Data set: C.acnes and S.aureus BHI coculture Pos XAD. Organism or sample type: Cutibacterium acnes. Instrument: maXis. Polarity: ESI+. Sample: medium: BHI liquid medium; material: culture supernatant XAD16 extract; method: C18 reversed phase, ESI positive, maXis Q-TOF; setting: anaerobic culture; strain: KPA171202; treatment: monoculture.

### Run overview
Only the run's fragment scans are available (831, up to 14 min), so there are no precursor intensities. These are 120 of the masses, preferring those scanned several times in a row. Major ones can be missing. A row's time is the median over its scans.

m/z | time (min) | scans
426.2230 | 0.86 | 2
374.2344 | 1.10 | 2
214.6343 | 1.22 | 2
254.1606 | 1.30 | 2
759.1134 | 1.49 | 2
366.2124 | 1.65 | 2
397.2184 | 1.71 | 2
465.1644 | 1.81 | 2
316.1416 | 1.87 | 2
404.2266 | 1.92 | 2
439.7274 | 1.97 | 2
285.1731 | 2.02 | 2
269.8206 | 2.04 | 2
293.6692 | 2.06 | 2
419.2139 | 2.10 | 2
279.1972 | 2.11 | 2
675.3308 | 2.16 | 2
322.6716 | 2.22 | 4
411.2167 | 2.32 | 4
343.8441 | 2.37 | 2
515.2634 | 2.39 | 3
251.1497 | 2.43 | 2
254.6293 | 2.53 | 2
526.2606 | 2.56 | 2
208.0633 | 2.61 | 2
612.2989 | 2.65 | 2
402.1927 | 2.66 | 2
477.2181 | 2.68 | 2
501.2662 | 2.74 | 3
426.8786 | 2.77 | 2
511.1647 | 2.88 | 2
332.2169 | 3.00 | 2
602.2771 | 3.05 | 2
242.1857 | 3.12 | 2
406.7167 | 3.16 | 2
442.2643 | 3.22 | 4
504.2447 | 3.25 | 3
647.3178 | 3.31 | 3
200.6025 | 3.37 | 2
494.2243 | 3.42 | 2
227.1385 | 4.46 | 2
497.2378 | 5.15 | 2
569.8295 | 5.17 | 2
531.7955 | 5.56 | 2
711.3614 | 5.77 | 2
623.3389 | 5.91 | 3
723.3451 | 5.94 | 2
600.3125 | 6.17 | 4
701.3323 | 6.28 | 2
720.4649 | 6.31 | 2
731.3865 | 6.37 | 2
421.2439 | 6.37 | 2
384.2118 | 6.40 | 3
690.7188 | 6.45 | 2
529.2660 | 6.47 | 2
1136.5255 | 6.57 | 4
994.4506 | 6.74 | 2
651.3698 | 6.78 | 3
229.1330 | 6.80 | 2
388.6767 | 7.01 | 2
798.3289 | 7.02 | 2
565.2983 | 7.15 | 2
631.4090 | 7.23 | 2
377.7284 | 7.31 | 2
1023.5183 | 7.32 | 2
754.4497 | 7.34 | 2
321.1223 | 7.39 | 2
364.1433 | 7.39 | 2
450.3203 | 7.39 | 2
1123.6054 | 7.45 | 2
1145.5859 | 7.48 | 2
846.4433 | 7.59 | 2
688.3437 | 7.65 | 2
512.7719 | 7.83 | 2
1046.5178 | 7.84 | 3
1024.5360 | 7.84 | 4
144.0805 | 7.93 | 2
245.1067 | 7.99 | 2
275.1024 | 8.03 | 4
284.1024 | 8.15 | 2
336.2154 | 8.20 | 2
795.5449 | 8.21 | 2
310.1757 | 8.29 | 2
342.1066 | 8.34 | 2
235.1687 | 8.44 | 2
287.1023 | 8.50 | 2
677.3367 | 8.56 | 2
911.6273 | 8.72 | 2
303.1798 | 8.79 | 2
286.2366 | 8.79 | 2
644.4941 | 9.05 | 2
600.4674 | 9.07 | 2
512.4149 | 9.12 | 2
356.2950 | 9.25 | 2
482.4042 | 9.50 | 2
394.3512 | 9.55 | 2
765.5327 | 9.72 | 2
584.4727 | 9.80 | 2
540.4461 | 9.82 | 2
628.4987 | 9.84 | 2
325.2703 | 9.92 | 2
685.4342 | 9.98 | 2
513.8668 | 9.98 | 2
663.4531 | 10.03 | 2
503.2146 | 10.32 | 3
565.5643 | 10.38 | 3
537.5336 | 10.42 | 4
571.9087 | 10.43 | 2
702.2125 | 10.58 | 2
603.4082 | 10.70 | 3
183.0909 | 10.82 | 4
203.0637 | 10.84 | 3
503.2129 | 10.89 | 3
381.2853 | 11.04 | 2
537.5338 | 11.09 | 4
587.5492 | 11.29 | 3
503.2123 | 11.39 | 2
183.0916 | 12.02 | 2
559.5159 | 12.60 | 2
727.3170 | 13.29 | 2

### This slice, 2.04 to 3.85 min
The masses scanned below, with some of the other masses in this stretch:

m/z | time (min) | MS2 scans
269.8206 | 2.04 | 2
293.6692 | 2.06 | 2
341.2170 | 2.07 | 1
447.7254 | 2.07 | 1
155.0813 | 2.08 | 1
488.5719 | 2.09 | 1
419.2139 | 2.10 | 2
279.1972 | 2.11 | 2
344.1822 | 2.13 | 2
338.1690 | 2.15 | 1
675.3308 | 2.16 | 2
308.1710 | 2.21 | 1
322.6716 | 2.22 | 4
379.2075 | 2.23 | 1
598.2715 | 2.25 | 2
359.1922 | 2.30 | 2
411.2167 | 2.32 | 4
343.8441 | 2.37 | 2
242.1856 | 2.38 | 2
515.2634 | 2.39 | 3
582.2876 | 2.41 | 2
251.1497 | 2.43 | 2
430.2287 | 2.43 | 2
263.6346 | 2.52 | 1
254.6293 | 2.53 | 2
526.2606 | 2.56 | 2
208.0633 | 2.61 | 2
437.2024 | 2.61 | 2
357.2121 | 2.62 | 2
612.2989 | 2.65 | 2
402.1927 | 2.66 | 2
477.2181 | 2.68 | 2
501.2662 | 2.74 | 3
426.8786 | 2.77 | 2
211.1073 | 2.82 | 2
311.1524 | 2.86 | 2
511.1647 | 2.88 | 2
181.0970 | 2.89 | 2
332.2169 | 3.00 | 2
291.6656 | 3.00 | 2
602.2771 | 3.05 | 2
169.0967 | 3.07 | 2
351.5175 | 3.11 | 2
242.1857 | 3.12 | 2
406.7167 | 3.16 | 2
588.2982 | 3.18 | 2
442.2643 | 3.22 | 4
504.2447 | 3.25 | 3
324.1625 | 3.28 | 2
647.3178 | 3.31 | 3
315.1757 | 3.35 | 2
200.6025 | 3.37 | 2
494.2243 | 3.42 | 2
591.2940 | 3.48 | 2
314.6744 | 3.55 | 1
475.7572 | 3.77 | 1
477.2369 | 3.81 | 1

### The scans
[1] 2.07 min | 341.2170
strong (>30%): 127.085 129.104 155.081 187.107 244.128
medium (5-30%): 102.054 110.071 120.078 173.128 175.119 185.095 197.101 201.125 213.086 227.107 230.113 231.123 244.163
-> C16H29N4O4+; most likely C16H28N4O4 as [M+H]+. No structure assigned. Confidence 0.74.
Assigned peaks:
- 102.054 = C4H8NO2+
- 110.071 = C5H8N3+
- 155.081 = C7H11N2O2+
- 173.128 = C8H17N2O2+
- 175.119 = C6H15N4O2+
- 185.095 = C13H13O+
- 187.107 = C8H15N2O3+
- 213.086 = C9H13N2O4+
- 230.113 = C9H16N3O4+
- 244.128 = C10H18N3O4+

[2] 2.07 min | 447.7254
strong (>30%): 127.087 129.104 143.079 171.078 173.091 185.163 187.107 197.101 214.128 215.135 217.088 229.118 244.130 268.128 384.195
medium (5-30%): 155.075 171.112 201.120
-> Fragments with one fitting formula: 173.091 C7H13N2O3+, 127.087 C6H11N2O+. Formula: undetermined. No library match.

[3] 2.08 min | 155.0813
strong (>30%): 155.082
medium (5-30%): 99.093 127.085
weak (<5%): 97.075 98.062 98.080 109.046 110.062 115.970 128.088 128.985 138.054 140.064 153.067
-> Composition C7H11N2O2+; not identified further. A better scan would help confirm this.

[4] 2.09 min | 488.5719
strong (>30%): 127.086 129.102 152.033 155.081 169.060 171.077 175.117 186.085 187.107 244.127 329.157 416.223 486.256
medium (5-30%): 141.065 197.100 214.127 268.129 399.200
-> Fragments with one fitting formula: 141.065 C6H9N2O2+. Formula: undetermined. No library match.

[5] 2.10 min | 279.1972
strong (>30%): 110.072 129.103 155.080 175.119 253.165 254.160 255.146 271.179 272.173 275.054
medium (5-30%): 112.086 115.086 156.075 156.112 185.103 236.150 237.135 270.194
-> Fragments with one fitting formula: 129.103 C6H13N2O+. Formula: undetermined. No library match.

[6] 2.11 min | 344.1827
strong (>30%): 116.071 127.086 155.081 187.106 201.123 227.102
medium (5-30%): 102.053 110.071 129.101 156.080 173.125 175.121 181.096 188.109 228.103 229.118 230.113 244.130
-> Best ion formula, uncertain: C15H26N3O6+. Confidence 0.87.
Assigned peaks:
- 110.071 = C5H8N3+
- 116.071 = C5H10NO2+
- 127.086 = C6H11N2O+
- 129.101 = C6H13N2O+
- 155.081 = C7H11N2O2+
- 156.080 = C11H10N+
- 181.096 = C9H13N2O2+
- 187.106 = C8H15N2O3+
- 201.123 = C9H17N2O3+
- 227.102 = C10H15N2O4+
- 229.118 = C10H17N2O4+
- 230.113 = C9H16N3O4+
- 244.130 = C10H18N3O4+

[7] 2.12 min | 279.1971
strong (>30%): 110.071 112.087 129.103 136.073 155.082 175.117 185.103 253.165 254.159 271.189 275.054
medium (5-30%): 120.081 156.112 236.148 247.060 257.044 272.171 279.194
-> Fragments with one fitting formula: 129.103 C6H13N2O+. Formula: undetermined. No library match.

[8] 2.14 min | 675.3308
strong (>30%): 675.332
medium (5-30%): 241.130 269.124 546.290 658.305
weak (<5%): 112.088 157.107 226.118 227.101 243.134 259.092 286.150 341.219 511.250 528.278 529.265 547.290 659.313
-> C27H47N8O12+; most likely C27H46N8O12 as [M+H]+. No structure assigned. Confidence 0.88.
Assigned peaks:
- 226.118 = C10H16N3O3+
- 227.101 = C10H15N2O4+
- 241.130 = C10H17N4O3+
- 658.305 = C27H44N7O12+
- 659.313 = C27H45N7O12+•
- 675.332 = precursor
Chance of each structure for C27H46N8O12 [M+H]+:
- 0.16 CC(C)CC(NC(=O)C(CCC(=O)O)NC(=O)C(N)CCCN=C(N)N)C(=O)NC(CCC(=O)O)C(=O)NC(CCC(=O)O)C(=O)O
- 0.05 CCC(C)C(NC(=O)C(CCC(=O)O)NC(=O)C(N)CCCNC(=N)N)C(=O)NC(CCC(=O)O)C(=O)NC(CCC(=O)O)C(=O)O (in silico)
- 0.79 other

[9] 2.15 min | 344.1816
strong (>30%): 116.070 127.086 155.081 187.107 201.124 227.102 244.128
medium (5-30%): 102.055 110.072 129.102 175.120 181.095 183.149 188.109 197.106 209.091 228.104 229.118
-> Best ion formula, uncertain: C15H26N3O6+. Confidence 0.87.
Assigned peaks:
- 102.055 = C4H8NO2+
- 116.070 = C5H10NO2+
- 127.086 = C6H11N2O+
- 129.102 = C6H13N2O+
- 155.081 = C7H11N2O2+
- 183.149 = C10H19N2O+
- 187.107 = C8H15N2O3+
- 201.124 = C9H17N2O3+
- 209.091 = C10H13N2O3+
- 227.102 = C10H15N2O4+
- 229.118 = C10H17N2O4+
- 244.128 = C10H18N3O4+

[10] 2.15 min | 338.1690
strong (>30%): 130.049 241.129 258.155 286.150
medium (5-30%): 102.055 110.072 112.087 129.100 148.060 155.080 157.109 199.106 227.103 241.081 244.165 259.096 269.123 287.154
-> Best ion formula, uncertain: C16H24N3O5+. The call may need more than this one scan. Confidence 0.51.
Assigned peaks:
- 102.055 = C4H8NO2+
- 110.072 = C5H8N3+
- 112.087 = C5H10N3+
- 130.049 = C5H8NO3+
- 148.060 = C5H10NO4+
- 155.080 = C7H11N2O2+
- 199.106 = C9H15N2O3+
- 227.103 = C10H15N2O4+
- 241.081 = C10H13N2O5+
- 241.129 = C12H19NO4+•
- 259.096 = C15H15O4+
Chance of each structure for C16H23N3O5 [M+H]+:
- 0.18 Val-Gly-Tyr, CC(C)C(N)C(=O)NCC(=O)NC(Cc1ccc(O)cc1)C(=O)O
- 0.82 other

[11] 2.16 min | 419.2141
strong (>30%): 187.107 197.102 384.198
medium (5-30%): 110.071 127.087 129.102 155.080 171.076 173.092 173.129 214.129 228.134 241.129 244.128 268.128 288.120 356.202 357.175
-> Fragments with one fitting formula: 171.076 C7H11N2O3+, 127.087 C6H11N2O+. Formula: undetermined. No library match.

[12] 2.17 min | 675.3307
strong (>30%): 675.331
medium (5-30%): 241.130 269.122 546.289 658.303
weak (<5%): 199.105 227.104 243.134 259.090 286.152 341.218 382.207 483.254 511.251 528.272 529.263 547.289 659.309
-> C27H47N8O12+; most likely C27H46N8O12 as [M+H]+. No structure assigned. Confidence 0.87.
Assigned peaks:
- 241.130 = C10H17N4O3+
- 658.303 = C27H44N7O12+
- 659.309 = C27H45N7O12+•
- 675.331 = precursor
Chance of each structure for C27H46N8O12 [M+H]+:
- 0.16 CC(C)CC(NC(=O)C(CCC(=O)O)NC(=O)C(N)CCCN=C(N)N)C(=O)NC(CCC(=O)O)C(=O)NC(CCC(=O)O)C(=O)O
- 0.05 CCC(C)C(NC(=O)C(CCC(=O)O)NC(=O)C(N)CCCNC(=N)N)C(=O)NC(CCC(=O)O)C(=O)NC(CCC(=O)O)C(=O)O (in silico)
- 0.79 other

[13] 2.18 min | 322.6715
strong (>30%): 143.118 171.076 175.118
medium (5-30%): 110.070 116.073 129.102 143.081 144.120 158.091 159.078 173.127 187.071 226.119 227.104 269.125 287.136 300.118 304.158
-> Fragments with one fitting formula: 110.070 C5H8N3+. Formula: undetermined. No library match.

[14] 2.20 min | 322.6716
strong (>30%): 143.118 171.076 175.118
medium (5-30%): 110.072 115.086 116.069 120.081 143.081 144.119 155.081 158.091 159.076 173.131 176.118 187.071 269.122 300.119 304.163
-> Fragments with one fitting formula: 120.081 C8H10N+, 116.069 C5H10NO2+, 115.086 C5H11N2O+. Formula: undetermined. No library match.

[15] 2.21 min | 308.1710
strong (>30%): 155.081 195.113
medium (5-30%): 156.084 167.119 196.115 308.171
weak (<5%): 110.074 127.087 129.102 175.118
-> Fragments with one fitting formula: 167.119 C9H15N2O+. Tentative formulas, best first: C14H22N5O3+ 0.42. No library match.

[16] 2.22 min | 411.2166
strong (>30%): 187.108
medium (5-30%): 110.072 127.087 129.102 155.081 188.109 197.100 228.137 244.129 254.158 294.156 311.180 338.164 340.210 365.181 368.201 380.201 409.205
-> Fragments with one fitting formula: 127.087 C6H11N2O+. Formula: undetermined. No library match.

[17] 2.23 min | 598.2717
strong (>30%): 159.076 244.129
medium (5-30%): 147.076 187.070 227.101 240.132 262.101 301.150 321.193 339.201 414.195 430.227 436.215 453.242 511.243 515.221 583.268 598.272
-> Fragments with one fitting formula: 159.076 C6H11N2O3+, 147.076 C5H11N2O3+. Formula: undetermined. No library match.

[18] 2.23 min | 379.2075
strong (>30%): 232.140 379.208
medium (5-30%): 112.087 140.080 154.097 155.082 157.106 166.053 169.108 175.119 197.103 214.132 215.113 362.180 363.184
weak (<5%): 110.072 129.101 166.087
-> Likely Arg-Gly-Phe, NC(N)=NCCCC(N)C(=O)NCC(=O)NC(Cc1ccccc1)C(=O)O or a close isomer (C17H26N6O4, [M+H]+). Confidence 0.71.
Assigned peaks:
- 112.087 = C5H10N3+
- 154.097 = C7H12N3O+
- 155.082 = C7H11N2O2+
- 166.053 = C11H6N2+•
- 169.108 = C7H13N4O+
- 175.119 = C6H15N4O2+
- 197.103 = C8H13N4O2+
- 215.113 = C8H15N4O3+
- 232.140 = C8H18N5O3+
- 362.180 = C17H24N5O4+
- 379.208 = precursor

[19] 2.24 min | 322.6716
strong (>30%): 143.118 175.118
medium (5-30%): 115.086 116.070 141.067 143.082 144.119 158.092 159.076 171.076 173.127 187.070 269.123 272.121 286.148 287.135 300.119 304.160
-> Fragments with one fitting formula: 116.070 C5H10NO2+, 115.086 C5H11N2O+. Formula: undetermined. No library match.

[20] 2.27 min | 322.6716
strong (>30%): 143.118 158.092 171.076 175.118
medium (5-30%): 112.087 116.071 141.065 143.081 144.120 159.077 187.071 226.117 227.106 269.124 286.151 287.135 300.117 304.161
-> Fragments with one fitting formula: 116.071 C5H10NO2+. Formula: undetermined. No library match.

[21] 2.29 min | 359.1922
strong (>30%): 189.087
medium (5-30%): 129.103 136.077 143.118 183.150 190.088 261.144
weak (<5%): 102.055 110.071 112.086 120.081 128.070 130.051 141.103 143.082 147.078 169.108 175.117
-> Fragments with one fitting formula: 143.118 C7H15N2O+, 129.103 C6H13N2O+. Formula: undetermined. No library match.

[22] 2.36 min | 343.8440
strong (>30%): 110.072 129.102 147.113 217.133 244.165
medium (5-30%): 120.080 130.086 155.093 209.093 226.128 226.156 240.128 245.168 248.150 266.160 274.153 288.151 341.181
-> Fragments with one fitting formula: 129.102 C6H13N2O+, 120.080 C8H10N+. Formula: undetermined. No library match.

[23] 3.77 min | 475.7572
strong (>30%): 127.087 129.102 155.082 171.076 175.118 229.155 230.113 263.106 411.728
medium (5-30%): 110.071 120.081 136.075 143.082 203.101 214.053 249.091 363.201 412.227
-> Fragments with one fitting formula: 127.087 C6H11N2O+, 120.081 C8H10N+, 110.071 C5H8N3+. Formula: undetermined. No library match.

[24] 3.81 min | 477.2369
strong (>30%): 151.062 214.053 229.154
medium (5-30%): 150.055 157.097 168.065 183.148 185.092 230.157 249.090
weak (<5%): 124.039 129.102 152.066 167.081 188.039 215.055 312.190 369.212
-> C20H37N4O7S+; most likely C20H36N4O7S as [M+H]+. No structure assigned. Confidence 0.91.
Assigned peaks:
- 124.039 = C6H6NO2+
- 129.102 = C6H13N2O+
- 150.055 = C8H8NO2+
- 151.062 = C8H9NO2+•
- 157.097 = C7H13N2O2+
- 168.065 = C8H10NO3+
- 183.148 = C10H19N2O+
- 185.092 = C8H13N2O3+
- 214.053 = C9H12NO3S+
- 229.154 = C11H21N2O3+
Chance of each structure for C20H36N4O7S [M+H]+:
- 0.08 CCC(C)C(NC(=O)C1CCCN1C(=O)C(CCS(C)=O)NC(=O)C(N)C(C)O)C(=O)O (in silico)
- 0.03 CC(C)CC(NC(=O)C1CCCN1C(=O)C(CCS(C)=O)NC(=O)C(N)C(C)O)C(=O)O (in silico)
- 0.89 other

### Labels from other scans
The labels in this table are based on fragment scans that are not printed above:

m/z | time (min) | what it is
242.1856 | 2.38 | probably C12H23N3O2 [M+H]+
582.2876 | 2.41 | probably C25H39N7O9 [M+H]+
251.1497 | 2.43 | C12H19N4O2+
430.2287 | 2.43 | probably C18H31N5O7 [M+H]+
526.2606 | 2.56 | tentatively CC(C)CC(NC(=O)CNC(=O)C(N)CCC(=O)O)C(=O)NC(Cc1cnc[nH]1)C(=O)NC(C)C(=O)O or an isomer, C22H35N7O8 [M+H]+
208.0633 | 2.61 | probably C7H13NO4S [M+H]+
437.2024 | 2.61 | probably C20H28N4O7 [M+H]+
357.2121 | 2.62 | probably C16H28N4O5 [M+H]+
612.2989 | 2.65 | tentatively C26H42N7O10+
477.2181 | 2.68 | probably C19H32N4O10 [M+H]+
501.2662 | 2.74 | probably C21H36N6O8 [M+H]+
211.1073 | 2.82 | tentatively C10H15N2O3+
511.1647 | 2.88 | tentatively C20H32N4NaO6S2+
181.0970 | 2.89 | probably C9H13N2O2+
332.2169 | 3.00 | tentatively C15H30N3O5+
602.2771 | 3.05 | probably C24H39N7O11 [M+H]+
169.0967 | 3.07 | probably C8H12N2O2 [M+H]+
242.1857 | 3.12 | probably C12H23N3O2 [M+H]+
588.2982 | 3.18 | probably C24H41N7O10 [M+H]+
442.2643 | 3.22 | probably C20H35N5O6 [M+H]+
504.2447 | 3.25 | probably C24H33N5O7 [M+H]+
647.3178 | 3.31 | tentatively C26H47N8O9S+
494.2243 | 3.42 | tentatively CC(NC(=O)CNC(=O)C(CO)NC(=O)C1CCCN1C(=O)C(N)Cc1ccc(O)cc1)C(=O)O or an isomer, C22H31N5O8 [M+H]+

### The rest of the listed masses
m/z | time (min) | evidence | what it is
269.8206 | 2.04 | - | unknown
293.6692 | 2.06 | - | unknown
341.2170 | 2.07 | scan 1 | probably C16H28N4O4 [M+H]+
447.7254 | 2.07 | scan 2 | unknown
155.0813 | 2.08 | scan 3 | probably C7H11N2O2+
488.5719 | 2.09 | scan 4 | unknown
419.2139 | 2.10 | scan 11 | unknown
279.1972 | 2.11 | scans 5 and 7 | unknown
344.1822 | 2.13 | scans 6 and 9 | tentatively C15H26N3O6+
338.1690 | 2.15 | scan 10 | tentatively C16H24N3O5+
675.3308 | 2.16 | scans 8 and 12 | probably C27H46N8O12 [M+H]+
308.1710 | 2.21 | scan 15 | unknown
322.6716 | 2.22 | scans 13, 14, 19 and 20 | unknown
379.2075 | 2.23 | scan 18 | likely Arg-Gly-Phe or an isomer, C17H26N6O4 [M+H]+
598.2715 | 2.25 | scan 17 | unknown
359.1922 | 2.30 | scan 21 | unknown
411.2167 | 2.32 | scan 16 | unknown
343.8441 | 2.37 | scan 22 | unknown
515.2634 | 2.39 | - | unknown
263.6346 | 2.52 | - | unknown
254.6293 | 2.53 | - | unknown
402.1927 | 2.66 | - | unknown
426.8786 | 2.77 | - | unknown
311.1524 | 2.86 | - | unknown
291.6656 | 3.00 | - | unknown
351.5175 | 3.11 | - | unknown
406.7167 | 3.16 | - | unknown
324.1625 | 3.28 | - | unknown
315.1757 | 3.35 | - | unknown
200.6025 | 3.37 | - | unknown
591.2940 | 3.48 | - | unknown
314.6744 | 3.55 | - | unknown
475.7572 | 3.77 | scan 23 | unknown
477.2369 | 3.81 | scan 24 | probably C20H36N4O7S [M+H]+